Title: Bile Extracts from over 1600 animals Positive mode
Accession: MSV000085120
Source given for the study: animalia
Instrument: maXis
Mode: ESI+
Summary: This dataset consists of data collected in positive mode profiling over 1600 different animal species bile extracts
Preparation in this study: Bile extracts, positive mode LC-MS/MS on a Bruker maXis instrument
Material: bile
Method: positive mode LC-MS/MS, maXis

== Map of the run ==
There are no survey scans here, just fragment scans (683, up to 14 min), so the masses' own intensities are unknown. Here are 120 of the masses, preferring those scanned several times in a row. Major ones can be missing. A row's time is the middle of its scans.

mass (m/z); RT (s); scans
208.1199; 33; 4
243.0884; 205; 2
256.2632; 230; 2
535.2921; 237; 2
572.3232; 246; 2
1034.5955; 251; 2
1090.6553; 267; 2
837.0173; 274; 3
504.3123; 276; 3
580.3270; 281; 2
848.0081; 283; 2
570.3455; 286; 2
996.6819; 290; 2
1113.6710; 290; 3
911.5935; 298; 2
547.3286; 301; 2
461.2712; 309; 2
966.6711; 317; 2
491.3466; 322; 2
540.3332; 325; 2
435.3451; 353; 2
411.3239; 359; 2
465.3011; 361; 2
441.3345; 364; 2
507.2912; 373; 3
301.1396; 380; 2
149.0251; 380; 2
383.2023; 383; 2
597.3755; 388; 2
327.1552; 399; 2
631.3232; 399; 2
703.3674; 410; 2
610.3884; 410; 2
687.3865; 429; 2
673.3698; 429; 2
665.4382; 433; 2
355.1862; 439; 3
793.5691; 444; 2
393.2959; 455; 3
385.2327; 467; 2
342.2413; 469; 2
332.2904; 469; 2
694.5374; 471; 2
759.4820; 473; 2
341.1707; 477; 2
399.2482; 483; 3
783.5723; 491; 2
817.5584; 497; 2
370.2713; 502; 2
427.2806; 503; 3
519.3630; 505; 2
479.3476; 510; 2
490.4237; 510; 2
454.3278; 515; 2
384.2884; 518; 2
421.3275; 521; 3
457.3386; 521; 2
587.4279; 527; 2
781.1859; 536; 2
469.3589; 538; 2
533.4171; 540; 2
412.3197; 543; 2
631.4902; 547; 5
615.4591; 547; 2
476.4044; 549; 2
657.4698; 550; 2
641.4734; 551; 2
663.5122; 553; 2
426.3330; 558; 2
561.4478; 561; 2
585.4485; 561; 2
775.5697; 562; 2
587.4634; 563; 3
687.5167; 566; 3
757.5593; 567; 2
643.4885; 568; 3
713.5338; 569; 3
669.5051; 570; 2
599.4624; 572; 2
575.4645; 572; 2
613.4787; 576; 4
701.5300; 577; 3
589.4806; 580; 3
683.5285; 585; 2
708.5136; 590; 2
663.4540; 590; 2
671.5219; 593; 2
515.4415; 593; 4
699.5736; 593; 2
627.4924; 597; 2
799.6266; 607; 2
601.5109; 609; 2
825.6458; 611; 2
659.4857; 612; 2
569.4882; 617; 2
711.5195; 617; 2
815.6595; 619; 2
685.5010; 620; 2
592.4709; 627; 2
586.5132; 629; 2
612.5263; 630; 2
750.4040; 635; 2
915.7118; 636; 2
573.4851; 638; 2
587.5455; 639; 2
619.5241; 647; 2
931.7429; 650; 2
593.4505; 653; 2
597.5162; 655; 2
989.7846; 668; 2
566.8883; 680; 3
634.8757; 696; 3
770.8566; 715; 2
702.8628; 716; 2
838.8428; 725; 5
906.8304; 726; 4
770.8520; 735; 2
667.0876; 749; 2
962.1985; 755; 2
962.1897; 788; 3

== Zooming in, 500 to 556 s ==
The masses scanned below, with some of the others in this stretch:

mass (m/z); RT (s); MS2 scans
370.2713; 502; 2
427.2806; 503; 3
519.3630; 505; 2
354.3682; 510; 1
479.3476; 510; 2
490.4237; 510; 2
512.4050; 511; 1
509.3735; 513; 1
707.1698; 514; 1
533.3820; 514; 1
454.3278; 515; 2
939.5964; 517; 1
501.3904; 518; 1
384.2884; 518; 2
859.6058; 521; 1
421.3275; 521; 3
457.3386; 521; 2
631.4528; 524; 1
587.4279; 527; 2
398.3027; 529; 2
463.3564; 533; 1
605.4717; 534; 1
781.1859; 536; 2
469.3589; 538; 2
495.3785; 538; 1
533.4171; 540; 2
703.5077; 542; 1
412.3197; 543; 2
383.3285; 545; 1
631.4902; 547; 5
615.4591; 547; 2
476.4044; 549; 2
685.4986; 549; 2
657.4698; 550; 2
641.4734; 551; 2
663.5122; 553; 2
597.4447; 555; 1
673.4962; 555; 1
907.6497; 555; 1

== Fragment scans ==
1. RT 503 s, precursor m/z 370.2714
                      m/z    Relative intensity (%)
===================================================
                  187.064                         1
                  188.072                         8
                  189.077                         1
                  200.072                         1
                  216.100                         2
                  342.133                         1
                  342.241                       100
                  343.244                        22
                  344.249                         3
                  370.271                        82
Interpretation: Tentative formulas, best first: C24H36NO2+ 0.41. Precursor loses C2H4 to 342.241.

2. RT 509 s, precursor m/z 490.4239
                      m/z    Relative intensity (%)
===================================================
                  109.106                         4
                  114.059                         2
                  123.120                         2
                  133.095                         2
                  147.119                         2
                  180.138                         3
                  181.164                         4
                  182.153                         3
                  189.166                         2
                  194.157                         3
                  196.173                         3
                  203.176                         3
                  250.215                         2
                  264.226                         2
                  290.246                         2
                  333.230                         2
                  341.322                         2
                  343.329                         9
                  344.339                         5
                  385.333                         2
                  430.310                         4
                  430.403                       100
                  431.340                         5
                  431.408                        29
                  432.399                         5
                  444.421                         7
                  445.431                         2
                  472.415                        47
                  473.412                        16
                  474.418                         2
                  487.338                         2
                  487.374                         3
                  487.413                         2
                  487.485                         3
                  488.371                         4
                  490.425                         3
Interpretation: Ion formula probably C31H56NO3+. Estimated probability 0.89.
Assigned peaks:
430.403 C29H52NO+ loss of C2H4O2
444.421 C30H54NO+ loss of CH2O2
472.415 C31H54NO2+ loss of H2O
490.425 precursor

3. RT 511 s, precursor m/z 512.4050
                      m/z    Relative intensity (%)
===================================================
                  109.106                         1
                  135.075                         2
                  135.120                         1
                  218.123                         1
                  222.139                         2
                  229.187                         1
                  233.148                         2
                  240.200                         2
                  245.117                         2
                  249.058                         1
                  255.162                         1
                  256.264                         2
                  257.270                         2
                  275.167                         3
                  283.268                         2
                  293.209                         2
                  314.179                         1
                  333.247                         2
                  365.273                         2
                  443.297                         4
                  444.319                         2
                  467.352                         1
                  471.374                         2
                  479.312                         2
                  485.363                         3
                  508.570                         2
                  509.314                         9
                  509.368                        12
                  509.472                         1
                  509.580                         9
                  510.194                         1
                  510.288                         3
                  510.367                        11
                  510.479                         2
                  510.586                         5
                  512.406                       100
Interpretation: Ion formula probably C31H55NNaO3+. Another ion of the same compound would help confirm this.

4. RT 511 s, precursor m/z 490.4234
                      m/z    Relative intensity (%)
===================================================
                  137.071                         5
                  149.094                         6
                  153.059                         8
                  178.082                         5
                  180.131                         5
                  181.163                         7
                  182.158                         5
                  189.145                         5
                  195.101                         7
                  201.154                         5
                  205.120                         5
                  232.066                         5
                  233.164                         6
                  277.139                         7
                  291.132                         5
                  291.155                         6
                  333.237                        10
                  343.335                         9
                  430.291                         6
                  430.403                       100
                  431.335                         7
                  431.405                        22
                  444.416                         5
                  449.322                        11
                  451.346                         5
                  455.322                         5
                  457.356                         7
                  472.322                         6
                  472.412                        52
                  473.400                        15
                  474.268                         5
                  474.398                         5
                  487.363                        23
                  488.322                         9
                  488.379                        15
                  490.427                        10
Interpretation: Ion formula probably C31H56NO3+. Estimated probability 0.76.
Assigned peaks:
195.101 C11H15O3+
205.120 C13H17O2+
343.335 C25H43+
430.403 C29H52NO+ loss of C2H4O2
444.416 C30H54NO+ loss of CH2O2
472.412 C31H54NO2+ loss of H2O
473.400 C31H53O3+ loss of NH3
474.398 C30H52NO3+ loss of CH4
490.427 precursor

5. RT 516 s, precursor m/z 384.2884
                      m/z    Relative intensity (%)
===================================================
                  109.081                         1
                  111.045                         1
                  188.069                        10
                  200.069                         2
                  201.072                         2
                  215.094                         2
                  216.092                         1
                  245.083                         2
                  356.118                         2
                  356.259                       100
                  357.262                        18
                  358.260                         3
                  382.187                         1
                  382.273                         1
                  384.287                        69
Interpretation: Tentative formulas, best first: C25H38NO2+ 0.68. Top candidate: [M+H]+ of C25H37NO2. Assuming C25H38NO2+: peaks explained: 356.259 C23H34NO2+, 188.069 C11H10NO2+. Precursor loses C2H4 to 356.259.

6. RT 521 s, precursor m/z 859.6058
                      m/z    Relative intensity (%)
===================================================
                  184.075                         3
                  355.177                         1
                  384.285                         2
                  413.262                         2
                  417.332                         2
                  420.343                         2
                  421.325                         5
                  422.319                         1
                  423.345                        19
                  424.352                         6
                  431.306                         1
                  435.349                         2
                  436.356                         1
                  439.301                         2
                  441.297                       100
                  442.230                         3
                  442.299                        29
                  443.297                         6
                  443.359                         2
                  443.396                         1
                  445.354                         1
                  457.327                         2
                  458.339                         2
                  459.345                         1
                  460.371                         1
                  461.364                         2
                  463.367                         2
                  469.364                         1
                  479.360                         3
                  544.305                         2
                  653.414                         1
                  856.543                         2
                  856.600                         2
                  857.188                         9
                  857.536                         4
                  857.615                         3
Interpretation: Ion formula C52H84NaO8+; adduct and structure open. Estimated probability 0.99. Likely class: Benzene and substituted derivatives.
Assigned peaks:
421.325 C24H46NaO4+

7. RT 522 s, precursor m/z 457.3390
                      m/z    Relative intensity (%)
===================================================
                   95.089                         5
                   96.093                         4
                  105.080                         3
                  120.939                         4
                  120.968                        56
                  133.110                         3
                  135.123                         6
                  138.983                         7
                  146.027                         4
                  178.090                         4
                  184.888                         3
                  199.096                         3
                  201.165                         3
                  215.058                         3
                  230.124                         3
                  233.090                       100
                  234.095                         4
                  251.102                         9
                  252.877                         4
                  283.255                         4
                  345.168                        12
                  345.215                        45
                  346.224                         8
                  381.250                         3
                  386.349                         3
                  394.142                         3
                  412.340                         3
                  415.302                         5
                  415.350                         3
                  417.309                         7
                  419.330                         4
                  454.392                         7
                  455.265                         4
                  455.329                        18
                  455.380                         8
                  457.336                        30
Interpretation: [M+Na]+ of C24H51O4P, probably Tris(2-ethylhexyl)phosphate, CCCCC(CC)COP(=O)(OCC(CC)CCCC)OCC(CC)CCCC. Estimated probability 0.79. Likely class: Organic phosphoric acids and derivatives.
Assigned peaks:
233.090 C8H19NaO4P+
345.215 C16H35NaO4P+
419.330 C23H48O4P+ loss of CH3Na
457.336 precursor
Structure candidates for C24H51O4P [M+Na]+, most likely first:
Tris(2-ethylhexyl)phosphate, CCCCC(CC)COP(=O)(OCC(CC)CCCC)OCC(CC)CCCC (79%)
trioctyl phosphate, CCCCCCCCOP(=O)(OCCCCCCCC)OCCCCCCCC (5%)
something else (16%)

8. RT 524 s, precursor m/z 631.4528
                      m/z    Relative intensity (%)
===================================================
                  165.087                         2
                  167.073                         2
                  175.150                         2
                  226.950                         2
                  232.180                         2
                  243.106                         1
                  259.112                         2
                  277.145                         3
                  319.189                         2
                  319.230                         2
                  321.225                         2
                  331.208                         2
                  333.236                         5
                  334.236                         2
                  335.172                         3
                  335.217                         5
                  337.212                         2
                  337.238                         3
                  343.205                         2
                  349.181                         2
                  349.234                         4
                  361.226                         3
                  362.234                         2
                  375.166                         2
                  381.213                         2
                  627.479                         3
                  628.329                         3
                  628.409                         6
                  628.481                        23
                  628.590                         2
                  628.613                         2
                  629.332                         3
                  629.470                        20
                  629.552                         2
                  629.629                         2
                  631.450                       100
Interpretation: Ion formula probably C40H64KO3+. Another ion of the same compound would help confirm this.

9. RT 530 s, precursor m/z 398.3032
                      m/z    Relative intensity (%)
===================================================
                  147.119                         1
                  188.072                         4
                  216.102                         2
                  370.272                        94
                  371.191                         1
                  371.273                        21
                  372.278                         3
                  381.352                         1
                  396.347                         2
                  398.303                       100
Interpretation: Tentative formulas, best first: C26H40NO2+ 0.63. Top candidate: [M+H]+ of C26H39NO2. Precursor loses C2H4 to 370.272.

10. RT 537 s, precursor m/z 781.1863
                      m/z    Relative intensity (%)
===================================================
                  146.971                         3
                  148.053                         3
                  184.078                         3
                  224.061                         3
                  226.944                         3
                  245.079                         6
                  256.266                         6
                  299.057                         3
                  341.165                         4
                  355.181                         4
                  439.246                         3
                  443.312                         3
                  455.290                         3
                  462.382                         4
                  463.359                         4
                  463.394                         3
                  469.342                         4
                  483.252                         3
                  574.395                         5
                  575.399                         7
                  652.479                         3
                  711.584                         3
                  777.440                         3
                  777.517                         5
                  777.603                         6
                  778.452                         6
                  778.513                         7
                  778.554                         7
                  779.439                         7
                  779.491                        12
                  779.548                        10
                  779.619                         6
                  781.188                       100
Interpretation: Reads as siloxane background ion. A better scan would help confirm this. Estimated probability 0.93.

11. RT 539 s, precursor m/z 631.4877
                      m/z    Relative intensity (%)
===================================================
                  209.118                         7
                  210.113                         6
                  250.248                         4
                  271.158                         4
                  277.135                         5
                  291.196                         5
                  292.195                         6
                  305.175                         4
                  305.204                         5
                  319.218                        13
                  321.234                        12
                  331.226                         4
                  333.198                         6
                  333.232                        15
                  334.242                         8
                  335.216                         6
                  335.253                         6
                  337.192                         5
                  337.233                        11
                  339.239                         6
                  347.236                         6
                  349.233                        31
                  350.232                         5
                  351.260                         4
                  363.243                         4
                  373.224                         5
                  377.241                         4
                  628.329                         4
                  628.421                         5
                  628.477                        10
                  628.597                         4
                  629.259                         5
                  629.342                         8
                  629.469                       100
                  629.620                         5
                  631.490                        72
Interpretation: Ion formula C37H68NaO6+; adduct and structure open. A better scan would help confirm this.

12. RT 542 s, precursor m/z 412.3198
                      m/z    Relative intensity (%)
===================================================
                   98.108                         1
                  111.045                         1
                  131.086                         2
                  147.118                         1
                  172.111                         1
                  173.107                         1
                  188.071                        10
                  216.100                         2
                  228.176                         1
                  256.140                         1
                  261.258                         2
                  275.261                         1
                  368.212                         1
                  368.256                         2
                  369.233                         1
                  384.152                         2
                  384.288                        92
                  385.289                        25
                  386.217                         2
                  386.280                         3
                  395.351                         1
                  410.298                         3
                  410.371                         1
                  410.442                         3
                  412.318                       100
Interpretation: Ion formula C27H42NO2+; adduct and structure open. Estimated probability 0.95.
Assigned peaks:
188.071 C11H10NO2+
384.288 C25H38NO2+ loss of C2H4
412.318 precursor

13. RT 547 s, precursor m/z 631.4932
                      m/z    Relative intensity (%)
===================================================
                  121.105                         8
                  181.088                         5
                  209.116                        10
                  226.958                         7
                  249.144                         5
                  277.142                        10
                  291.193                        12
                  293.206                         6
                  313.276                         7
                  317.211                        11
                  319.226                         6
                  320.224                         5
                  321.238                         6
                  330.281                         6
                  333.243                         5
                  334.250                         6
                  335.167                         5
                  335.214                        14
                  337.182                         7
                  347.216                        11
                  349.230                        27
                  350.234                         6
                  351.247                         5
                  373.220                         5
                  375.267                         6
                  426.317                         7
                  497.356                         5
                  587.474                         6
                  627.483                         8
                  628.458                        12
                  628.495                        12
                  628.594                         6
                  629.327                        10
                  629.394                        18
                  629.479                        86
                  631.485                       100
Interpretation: Ion formula C37H68NaO6+; adduct and structure open. A better scan would help confirm this.

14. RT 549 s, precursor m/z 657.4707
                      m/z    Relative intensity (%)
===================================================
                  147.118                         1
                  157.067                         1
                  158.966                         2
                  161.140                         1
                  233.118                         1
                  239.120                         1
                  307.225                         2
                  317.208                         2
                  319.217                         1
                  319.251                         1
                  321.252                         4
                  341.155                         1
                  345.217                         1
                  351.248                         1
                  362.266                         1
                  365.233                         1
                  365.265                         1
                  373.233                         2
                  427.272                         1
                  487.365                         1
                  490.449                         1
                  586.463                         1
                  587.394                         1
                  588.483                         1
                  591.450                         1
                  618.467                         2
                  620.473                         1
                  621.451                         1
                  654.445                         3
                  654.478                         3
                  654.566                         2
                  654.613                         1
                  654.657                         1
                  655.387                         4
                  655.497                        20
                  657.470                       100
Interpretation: Ion formula probably C38H66NaO7+. A better scan would help confirm this.

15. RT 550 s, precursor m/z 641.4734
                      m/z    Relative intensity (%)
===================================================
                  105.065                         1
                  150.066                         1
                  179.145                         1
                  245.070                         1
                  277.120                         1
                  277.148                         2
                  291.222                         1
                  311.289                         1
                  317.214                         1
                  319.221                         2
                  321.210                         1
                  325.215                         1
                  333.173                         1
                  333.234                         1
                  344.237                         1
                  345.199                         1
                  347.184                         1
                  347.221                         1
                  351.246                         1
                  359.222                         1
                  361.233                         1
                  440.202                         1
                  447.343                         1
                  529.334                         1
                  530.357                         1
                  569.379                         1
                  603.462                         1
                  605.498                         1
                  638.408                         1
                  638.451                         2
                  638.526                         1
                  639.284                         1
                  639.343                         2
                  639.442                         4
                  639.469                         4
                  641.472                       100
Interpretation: Precursor loses HCl to 605.498. By mass alone: 105.065 C3H9N2O2+.

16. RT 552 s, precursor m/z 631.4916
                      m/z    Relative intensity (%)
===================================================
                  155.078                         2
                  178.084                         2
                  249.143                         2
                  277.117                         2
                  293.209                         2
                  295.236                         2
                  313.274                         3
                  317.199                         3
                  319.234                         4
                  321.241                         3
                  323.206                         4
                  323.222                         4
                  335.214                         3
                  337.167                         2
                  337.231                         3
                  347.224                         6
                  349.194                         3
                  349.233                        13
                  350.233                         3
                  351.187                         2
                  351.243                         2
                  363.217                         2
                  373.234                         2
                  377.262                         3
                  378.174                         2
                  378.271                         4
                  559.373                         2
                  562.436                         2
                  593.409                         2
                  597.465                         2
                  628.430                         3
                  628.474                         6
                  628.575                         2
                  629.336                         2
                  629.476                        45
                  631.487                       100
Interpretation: Ion formula C37H68NaO6+; adduct and structure open. A better scan would help confirm this.

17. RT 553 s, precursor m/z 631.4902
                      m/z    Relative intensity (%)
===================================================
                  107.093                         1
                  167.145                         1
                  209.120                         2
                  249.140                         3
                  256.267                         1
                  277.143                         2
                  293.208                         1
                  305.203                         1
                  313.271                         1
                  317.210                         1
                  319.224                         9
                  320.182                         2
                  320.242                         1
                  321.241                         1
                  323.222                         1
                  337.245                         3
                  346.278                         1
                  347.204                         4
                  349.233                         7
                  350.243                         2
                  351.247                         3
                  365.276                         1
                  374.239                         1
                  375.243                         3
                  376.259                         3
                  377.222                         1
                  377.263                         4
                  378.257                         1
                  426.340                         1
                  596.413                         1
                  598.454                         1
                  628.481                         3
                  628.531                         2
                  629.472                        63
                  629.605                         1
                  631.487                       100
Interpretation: Ion formula C37H68NaO6+; adduct and structure open. A better scan would help confirm this.

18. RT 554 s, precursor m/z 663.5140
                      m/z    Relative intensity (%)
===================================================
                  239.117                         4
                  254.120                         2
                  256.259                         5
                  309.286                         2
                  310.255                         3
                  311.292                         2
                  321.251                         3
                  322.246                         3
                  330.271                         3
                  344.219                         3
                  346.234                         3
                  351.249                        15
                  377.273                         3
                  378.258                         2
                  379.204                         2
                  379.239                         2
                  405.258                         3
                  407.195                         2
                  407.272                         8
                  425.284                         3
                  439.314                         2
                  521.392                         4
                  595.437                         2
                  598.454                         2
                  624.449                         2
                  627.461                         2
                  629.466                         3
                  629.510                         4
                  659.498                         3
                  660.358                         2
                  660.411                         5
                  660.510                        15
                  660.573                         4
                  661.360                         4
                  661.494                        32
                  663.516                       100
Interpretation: Ion formula probably C38H72NaO7+. Another ion of the same compound would help confirm this.

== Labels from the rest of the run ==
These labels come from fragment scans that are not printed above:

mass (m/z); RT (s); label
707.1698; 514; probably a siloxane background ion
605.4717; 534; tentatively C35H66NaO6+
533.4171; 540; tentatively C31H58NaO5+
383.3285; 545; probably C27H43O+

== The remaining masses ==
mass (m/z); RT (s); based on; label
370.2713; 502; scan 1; unknown
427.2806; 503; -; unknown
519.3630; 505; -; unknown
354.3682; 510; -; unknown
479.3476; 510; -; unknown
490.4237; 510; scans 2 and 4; tentatively C31H56NO3+
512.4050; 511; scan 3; tentatively C31H55NNaO3+
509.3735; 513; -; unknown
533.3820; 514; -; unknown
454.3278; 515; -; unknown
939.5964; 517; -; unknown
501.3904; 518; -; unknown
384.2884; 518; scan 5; unknown
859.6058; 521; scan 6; C52H84NaO8+
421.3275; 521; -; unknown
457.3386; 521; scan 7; likely Tris(2-ethylhexyl)phosphate, C24H51O4P [M+Na]+, usually a lab contaminant
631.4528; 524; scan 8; tentatively C40H64KO3+
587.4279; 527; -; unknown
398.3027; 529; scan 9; unknown
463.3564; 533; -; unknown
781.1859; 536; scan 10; probably a siloxane background ion
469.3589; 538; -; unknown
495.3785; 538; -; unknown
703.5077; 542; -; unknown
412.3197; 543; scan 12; C27H42NO2+
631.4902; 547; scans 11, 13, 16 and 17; probably C37H68NaO6+
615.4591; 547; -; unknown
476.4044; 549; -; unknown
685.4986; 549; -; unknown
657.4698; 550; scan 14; tentatively C38H66NaO7+
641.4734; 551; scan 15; unknown
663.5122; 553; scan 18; tentatively C38H72NaO7+
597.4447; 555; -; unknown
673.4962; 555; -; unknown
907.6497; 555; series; probably an ethoxylated polymer, one of a series with steps of C2H4O